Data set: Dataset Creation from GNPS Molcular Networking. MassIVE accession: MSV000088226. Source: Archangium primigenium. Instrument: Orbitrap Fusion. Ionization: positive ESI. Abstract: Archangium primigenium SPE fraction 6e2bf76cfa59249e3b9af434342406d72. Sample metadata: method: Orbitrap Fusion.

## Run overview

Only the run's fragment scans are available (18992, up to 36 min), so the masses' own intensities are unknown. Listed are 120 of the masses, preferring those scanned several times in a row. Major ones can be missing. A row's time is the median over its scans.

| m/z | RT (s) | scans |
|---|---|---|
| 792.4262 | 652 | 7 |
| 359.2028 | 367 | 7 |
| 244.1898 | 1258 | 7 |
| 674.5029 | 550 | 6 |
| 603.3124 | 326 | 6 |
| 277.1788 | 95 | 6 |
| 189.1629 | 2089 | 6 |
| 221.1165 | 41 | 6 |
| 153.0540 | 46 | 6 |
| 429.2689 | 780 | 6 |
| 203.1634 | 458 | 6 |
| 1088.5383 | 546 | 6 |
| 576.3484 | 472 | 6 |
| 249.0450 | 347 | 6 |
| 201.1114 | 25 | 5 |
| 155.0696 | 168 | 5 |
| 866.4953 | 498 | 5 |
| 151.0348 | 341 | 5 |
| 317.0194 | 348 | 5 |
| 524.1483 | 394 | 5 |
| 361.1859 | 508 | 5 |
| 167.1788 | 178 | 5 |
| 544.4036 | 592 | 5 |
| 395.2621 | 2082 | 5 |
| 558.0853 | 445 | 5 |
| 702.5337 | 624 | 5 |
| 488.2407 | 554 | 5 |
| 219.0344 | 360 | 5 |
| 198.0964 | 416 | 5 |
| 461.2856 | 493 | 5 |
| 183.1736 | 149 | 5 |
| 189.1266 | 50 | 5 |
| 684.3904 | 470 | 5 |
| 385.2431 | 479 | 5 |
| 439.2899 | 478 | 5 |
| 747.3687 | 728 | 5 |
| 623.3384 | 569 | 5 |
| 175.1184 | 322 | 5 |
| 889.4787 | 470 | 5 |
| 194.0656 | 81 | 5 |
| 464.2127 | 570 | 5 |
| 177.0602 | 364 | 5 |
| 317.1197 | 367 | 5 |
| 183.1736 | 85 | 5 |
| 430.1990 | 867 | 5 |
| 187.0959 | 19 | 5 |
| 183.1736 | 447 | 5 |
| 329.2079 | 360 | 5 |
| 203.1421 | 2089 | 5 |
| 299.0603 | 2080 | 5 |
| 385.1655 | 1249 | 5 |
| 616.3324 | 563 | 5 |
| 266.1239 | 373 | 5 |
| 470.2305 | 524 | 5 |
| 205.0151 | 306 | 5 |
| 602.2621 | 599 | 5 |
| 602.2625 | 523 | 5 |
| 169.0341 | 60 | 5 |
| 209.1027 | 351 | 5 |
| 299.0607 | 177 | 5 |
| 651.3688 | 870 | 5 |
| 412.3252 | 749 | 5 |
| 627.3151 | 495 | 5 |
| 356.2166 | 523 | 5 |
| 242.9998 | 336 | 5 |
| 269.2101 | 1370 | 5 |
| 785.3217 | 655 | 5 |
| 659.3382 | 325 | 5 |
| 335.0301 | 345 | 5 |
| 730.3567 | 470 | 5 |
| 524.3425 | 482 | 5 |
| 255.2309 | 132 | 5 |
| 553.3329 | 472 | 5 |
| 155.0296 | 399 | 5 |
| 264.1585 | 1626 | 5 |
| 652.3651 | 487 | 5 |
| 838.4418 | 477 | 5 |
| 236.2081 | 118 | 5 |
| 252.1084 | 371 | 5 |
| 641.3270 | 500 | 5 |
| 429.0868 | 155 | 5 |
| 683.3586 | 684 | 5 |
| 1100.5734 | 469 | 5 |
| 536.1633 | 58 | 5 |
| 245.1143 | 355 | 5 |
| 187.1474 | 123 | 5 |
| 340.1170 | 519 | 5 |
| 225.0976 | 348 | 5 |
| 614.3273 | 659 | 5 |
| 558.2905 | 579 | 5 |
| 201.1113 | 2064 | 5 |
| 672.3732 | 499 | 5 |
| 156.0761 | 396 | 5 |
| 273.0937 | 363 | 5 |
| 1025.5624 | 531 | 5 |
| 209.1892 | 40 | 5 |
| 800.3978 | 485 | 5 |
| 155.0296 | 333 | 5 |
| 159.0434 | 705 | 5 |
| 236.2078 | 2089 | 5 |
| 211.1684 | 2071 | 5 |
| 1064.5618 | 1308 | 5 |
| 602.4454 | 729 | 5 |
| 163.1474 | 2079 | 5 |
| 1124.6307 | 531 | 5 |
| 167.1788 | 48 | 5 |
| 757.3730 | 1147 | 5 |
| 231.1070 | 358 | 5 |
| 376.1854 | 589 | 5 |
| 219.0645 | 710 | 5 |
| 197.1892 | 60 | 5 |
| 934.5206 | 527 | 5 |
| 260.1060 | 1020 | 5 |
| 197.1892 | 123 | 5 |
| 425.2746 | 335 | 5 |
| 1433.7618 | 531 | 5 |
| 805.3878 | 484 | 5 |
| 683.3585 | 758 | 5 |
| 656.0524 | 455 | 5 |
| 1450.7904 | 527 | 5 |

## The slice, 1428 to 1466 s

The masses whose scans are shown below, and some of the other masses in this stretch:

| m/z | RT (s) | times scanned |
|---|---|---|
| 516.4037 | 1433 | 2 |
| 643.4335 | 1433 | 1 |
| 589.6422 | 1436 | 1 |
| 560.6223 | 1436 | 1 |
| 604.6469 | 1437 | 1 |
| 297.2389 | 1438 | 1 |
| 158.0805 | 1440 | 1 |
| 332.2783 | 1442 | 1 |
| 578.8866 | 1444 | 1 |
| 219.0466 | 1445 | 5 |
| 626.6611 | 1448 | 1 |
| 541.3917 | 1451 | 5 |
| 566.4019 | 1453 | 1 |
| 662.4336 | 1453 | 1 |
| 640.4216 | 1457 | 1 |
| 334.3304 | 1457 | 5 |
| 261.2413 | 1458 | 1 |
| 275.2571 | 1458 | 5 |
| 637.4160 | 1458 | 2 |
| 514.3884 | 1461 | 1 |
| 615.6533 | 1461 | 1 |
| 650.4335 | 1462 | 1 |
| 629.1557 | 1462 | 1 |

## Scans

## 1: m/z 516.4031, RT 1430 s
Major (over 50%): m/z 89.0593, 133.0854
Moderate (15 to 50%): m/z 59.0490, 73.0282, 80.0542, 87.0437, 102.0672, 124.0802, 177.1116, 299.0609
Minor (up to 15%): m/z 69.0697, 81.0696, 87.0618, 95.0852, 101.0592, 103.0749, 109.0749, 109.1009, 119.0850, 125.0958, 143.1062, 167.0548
Assigned product ions: 125.0958 C8H13O+, 109.1009 C8H13+, 87.0437 C4H7O2+, 81.0696 C6H9+, 73.0282 C3H5O2+, 59.0490 C3H7O+. Ion formula probably C32H54NO4+. Confidence 0.68.

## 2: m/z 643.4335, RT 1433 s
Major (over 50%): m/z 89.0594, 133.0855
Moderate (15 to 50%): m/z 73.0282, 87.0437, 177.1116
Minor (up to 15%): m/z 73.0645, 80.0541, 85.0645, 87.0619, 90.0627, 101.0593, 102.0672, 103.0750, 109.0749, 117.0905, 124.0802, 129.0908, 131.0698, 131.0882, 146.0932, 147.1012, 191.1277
Fragments with one fitting formula: 133.0855 C6H13O3+, 101.0593 C5H9O2+, 89.0594 C4H9O2+, 87.0437 C4H7O2+, 73.0282 C3H5O2+. Possible markers: 133.0855 (polyethylene glycol unit), 89.0594 (polyethylene glycol unit). No formula scored well. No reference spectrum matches.

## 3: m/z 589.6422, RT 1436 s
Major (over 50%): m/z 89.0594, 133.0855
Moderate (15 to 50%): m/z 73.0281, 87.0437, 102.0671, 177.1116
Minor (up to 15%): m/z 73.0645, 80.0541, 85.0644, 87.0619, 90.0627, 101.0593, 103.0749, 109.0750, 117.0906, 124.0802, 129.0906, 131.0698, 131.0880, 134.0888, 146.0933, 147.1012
Fragments with one fitting formula: 133.0855 C6H13O3+, 89.0594 C4H9O2+, 87.0437 C4H7O2+, 73.0645 C4H9O+, 73.0281 C3H5O2+. Possible markers: 133.0855 (polyethylene glycol unit), 89.0594 (polyethylene glycol unit). No formula scored well. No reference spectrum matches.

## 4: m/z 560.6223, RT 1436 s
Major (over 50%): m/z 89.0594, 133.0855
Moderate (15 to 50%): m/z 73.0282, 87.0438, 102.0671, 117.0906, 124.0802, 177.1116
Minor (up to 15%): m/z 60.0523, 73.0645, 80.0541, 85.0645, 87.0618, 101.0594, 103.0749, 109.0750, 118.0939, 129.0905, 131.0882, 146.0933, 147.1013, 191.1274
Fragments with one fitting formula: 133.0855 C6H13O3+, 117.0906 C6H13O2+, 89.0594 C4H9O2+, 87.0438 C4H7O2+, 73.0282 C3H5O2+. Possible markers: 133.0855 (polyethylene glycol unit), 89.0594 (polyethylene glycol unit). No formula scored well. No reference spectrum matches.

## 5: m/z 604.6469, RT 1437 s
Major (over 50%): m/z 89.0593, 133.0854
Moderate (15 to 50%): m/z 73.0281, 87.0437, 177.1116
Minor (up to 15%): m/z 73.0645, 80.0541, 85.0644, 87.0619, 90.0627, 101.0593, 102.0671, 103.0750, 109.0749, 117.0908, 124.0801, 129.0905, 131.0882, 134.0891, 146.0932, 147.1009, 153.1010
Fragments with one fitting formula: 133.0854 C6H13O3+, 101.0593 C5H9O2+, 89.0593 C4H9O2+, 87.0437 C4H7O2+, 73.0281 C3H5O2+. Possible markers: 133.0854 (polyethylene glycol unit), 89.0593 (polyethylene glycol unit). No formula scored well. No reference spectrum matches.

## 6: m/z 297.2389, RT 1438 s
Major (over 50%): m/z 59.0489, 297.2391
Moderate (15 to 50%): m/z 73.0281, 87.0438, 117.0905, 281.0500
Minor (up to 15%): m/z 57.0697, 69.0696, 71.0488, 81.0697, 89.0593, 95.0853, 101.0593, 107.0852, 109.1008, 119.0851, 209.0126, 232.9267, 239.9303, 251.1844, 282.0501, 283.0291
Likely formula C16H34O3 ([M+Na]+, ion C16H34NaO3+). Confidence 0.89. Likely class: Organooxygen compounds. This ion alone may not settle the call.

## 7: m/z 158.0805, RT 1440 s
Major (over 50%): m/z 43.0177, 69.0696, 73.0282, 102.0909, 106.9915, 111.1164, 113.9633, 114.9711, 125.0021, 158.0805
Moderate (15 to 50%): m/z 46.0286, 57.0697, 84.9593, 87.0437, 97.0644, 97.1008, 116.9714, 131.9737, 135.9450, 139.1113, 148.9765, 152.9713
Ion formula probably C7H12NO3+. The call may need more than this one scan.

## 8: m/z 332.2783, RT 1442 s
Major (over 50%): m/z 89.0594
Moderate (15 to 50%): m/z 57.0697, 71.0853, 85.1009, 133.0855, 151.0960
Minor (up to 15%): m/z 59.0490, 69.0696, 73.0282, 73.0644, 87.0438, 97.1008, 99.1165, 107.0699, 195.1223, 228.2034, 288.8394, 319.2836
Ion formula probably C18H38NO4+. This ion alone may not settle the call. Confidence 0.90.

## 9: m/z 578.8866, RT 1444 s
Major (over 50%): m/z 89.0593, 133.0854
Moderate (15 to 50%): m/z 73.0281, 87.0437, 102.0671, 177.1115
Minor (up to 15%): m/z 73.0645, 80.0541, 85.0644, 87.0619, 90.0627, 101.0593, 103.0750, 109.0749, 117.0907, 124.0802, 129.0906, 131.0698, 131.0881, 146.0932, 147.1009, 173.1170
Fragments with one fitting formula: 133.0854 C6H13O3+, 89.0593 C4H9O2+, 87.0437 C4H7O2+, 73.0645 C4H9O+, 73.0281 C3H5O2+. Possible markers: 133.0854 (polyethylene glycol unit), 89.0593 (polyethylene glycol unit). No formula scored well. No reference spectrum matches.

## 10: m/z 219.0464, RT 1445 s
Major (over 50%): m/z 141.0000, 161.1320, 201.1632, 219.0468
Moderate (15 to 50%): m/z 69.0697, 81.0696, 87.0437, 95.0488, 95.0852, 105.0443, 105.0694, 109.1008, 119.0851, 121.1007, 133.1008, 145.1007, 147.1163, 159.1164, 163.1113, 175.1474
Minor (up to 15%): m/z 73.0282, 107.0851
Neutral losses: C6H6 to 141.0000. Fragments: 141.0000 C6H5O2S+, 119.0851 C9H11+, 95.0488 C6H7O+. C12H10O2S, seen as [M+H]+; assigned to Diphenylsulfone, O=S(=O)(c1ccccc1)c1ccccc1.

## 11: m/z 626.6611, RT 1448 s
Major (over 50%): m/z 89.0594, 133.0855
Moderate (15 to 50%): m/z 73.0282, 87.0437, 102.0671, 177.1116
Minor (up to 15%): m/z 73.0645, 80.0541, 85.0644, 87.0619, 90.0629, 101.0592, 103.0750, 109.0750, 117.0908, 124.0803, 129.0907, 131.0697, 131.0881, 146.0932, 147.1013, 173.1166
Fragments with one fitting formula: 133.0855 C6H13O3+, 129.0907 C7H13O2+, 89.0594 C4H9O2+, 87.0437 C4H7O2+, 73.0282 C3H5O2+. Possible markers: 133.0855 (polyethylene glycol unit), 89.0594 (polyethylene glycol unit). No formula scored well. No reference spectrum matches.

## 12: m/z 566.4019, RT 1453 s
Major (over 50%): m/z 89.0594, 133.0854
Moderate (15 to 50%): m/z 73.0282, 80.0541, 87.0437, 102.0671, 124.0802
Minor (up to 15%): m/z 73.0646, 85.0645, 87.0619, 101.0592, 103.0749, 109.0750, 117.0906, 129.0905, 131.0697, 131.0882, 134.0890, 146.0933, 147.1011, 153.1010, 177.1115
Fragments with one fitting formula: 133.0854 C6H13O3+, 101.0592 C5H9O2+, 89.0594 C4H9O2+, 87.0437 C4H7O2+, 73.0282 C3H5O2+. Possible markers: 133.0854 (polyethylene glycol unit), 89.0594 (polyethylene glycol unit). Formula candidates: C32H56NO7+ 0.19. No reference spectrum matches.

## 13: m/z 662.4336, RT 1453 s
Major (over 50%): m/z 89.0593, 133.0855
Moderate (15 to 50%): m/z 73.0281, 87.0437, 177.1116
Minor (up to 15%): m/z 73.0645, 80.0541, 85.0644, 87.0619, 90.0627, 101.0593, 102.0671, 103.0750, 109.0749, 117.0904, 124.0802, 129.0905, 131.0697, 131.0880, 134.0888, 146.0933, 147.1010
Fragments with one fitting formula: 133.0855 C6H13O3+, 101.0593 C5H9O2+, 89.0593 C4H9O2+, 87.0437 C4H7O2+, 73.0281 C3H5O2+. Possible markers: 133.0855 (polyethylene glycol unit), 89.0593 (polyethylene glycol unit). No formula scored well. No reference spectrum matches.

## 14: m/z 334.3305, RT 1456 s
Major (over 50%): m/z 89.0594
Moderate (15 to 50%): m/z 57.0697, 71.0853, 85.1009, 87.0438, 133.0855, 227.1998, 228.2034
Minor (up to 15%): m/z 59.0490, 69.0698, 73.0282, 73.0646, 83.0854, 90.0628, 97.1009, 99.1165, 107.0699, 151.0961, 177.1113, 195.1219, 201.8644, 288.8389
Assigned ions: 87.0438 C4H7O2+, 85.1009 C6H13+, 71.0853 C5H11+, 57.0697 C4H9+. Likely formula C19H40O3 ([M+NH4]+, ion C19H44NO3+). Confidence 0.80.
Structure candidates for C19H40O3 [M+NH4]+, most likely first:
2-(2-pentadecoxyethoxy)ethanol, CCCCCCCCCCCCCCCOCCOCCO (0.46)
none of these (0.54)

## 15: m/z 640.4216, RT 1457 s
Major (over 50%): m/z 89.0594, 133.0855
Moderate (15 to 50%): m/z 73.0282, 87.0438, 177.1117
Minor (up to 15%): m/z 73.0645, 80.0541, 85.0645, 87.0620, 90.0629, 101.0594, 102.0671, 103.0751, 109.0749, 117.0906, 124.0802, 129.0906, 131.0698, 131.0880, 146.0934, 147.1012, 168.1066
Fragments with one fitting formula: 133.0855 C6H13O3+, 129.0906 C7H13O2+, 89.0594 C4H9O2+, 87.0438 C4H7O2+, 73.0282 C3H5O2+. Possible markers: 133.0855 (polyethylene glycol unit), 89.0594 (polyethylene glycol unit). Formula candidates: C35H62NO7S+ 0.10. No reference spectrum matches.

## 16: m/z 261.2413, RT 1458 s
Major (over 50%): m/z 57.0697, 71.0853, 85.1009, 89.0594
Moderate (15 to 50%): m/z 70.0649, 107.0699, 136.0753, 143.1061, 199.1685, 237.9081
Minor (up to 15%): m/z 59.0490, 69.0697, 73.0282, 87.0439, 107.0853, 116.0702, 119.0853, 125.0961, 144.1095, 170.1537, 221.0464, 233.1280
Fragments with one fitting formula: 107.0699 C4H11O3+, 89.0594 C4H9O2+, 85.1009 C6H13+, 71.0853 C5H11+, 57.0697 C4H9+. Possible markers: 89.0594 (polyethylene glycol unit). No formula scored well. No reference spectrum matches.

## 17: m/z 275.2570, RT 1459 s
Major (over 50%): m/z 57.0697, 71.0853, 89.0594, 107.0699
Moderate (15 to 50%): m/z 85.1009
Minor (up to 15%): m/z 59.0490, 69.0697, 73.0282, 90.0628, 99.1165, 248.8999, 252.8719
Likely 2-(2-dodecoxyethoxy)ethanol, CCCCCCCCCCCCOCCOCCO or a close isomer (C16H34O3, [M+H]+). Confidence 0.77. Likely class: Organooxygen compounds.

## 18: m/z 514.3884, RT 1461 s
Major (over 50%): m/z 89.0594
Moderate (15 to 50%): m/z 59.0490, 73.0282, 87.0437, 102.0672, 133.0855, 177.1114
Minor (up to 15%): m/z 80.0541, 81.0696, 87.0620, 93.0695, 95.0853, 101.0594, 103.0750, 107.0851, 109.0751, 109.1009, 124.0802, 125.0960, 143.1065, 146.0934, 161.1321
Fragments with one fitting formula: 133.0855 C6H13O3+, 89.0594 C4H9O2+, 87.0437 C4H7O2+, 73.0282 C3H5O2+, 59.0490 C3H7O+. Possible markers: 133.0855 (polyethylene glycol unit), 89.0594 (polyethylene glycol unit). No formula scored well. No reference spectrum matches.

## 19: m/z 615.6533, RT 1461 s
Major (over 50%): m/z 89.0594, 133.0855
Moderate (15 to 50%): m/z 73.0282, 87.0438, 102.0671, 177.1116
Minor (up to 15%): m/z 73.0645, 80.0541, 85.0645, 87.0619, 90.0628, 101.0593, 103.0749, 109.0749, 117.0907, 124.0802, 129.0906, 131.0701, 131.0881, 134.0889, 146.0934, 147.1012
Fragments with one fitting formula: 133.0855 C6H13O3+, 101.0593 C5H9O2+, 89.0594 C4H9O2+, 87.0438 C4H7O2+, 73.0282 C3H5O2+. Possible markers: 133.0855 (polyethylene glycol unit), 89.0594 (polyethylene glycol unit). No formula scored well. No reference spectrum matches.

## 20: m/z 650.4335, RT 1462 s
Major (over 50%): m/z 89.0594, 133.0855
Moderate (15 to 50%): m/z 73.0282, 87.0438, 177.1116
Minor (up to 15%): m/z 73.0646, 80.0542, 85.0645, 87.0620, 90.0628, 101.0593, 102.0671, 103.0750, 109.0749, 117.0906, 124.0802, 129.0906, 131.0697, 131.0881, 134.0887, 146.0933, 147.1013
Fragments with one fitting formula: 133.0855 C6H13O3+, 129.0906 C7H13O2+, 89.0594 C4H9O2+, 87.0438 C4H7O2+, 73.0282 C3H5O2+. Possible markers: 133.0855 (polyethylene glycol unit), 89.0594 (polyethylene glycol unit). Formula candidates: C35H60N3O8+ 0.10. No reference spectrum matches.

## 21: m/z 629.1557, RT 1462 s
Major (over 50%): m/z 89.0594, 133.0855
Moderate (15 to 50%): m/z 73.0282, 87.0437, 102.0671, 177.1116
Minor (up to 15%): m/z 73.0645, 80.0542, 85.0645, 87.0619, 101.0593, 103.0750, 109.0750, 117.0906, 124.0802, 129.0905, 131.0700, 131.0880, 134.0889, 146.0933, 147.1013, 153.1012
Fragments with one fitting formula: 133.0855 C6H13O3+, 129.0905 C7H13O2+, 89.0594 C4H9O2+, 87.0437 C4H7O2+, 73.0282 C3H5O2+. Possible markers: 133.0855 (polyethylene glycol unit), 89.0594 (polyethylene glycol unit). No formula scored well. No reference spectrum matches.

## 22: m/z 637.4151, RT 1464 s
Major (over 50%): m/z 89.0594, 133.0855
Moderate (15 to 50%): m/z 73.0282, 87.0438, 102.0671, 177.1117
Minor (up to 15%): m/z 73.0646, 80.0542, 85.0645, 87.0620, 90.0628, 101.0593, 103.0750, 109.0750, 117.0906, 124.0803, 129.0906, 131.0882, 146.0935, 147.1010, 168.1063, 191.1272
Fragments with one fitting formula: 133.0855 C6H13O3+, 101.0593 C5H9O2+, 89.0594 C4H9O2+, 87.0438 C4H7O2+, 73.0282 C3H5O2+. Possible markers: 133.0855 (polyethylene glycol unit), 89.0594 (polyethylene glycol unit). Formula candidates: C33H57N4O8+ 0.36. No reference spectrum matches.

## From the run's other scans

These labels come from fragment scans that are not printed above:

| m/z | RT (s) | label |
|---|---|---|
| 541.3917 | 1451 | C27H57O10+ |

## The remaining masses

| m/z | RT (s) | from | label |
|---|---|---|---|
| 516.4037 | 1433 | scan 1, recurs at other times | tentatively C32H54NO4+ (perhaps background, or a peak's tail) |
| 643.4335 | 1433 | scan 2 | no label |
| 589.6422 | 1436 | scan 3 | no label |
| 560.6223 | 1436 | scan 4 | no label |
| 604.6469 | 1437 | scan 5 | no label |
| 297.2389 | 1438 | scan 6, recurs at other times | probably C16H34O3 [M+Na]+ (perhaps background, or a peak's tail) |
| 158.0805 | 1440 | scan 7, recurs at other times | tentatively C7H12NO3+ (perhaps background, or a peak's tail) |
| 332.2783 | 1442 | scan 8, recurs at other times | tentatively C18H38NO4+ (perhaps background, or a peak's tail) |
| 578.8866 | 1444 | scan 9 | no label |
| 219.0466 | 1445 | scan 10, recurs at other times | likely Diphenylsulfone, C12H10O2S [M+H]+, usually a lab contaminant (perhaps background, or a peak's tail) |
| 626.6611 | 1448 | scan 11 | no label |
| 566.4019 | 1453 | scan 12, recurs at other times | no label (perhaps background, or a peak's tail) |
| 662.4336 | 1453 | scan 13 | no label |
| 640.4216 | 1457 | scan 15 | no label |
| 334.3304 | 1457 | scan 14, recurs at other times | probably C19H40O3 [M+NH4]+ (perhaps background, or a peak's tail) |
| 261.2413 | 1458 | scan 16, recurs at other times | no label (perhaps background, or a peak's tail) |
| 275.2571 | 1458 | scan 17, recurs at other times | likely 2-(2-dodecoxyethoxy)ethanol or an isomer, C16H34O3 [M+H]+, usually a lab contaminant (perhaps background, or a peak's tail) |
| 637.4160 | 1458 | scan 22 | no label |
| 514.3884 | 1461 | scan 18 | no label |
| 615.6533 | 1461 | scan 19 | no label |
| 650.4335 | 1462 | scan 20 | no label |
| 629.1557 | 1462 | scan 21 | no label |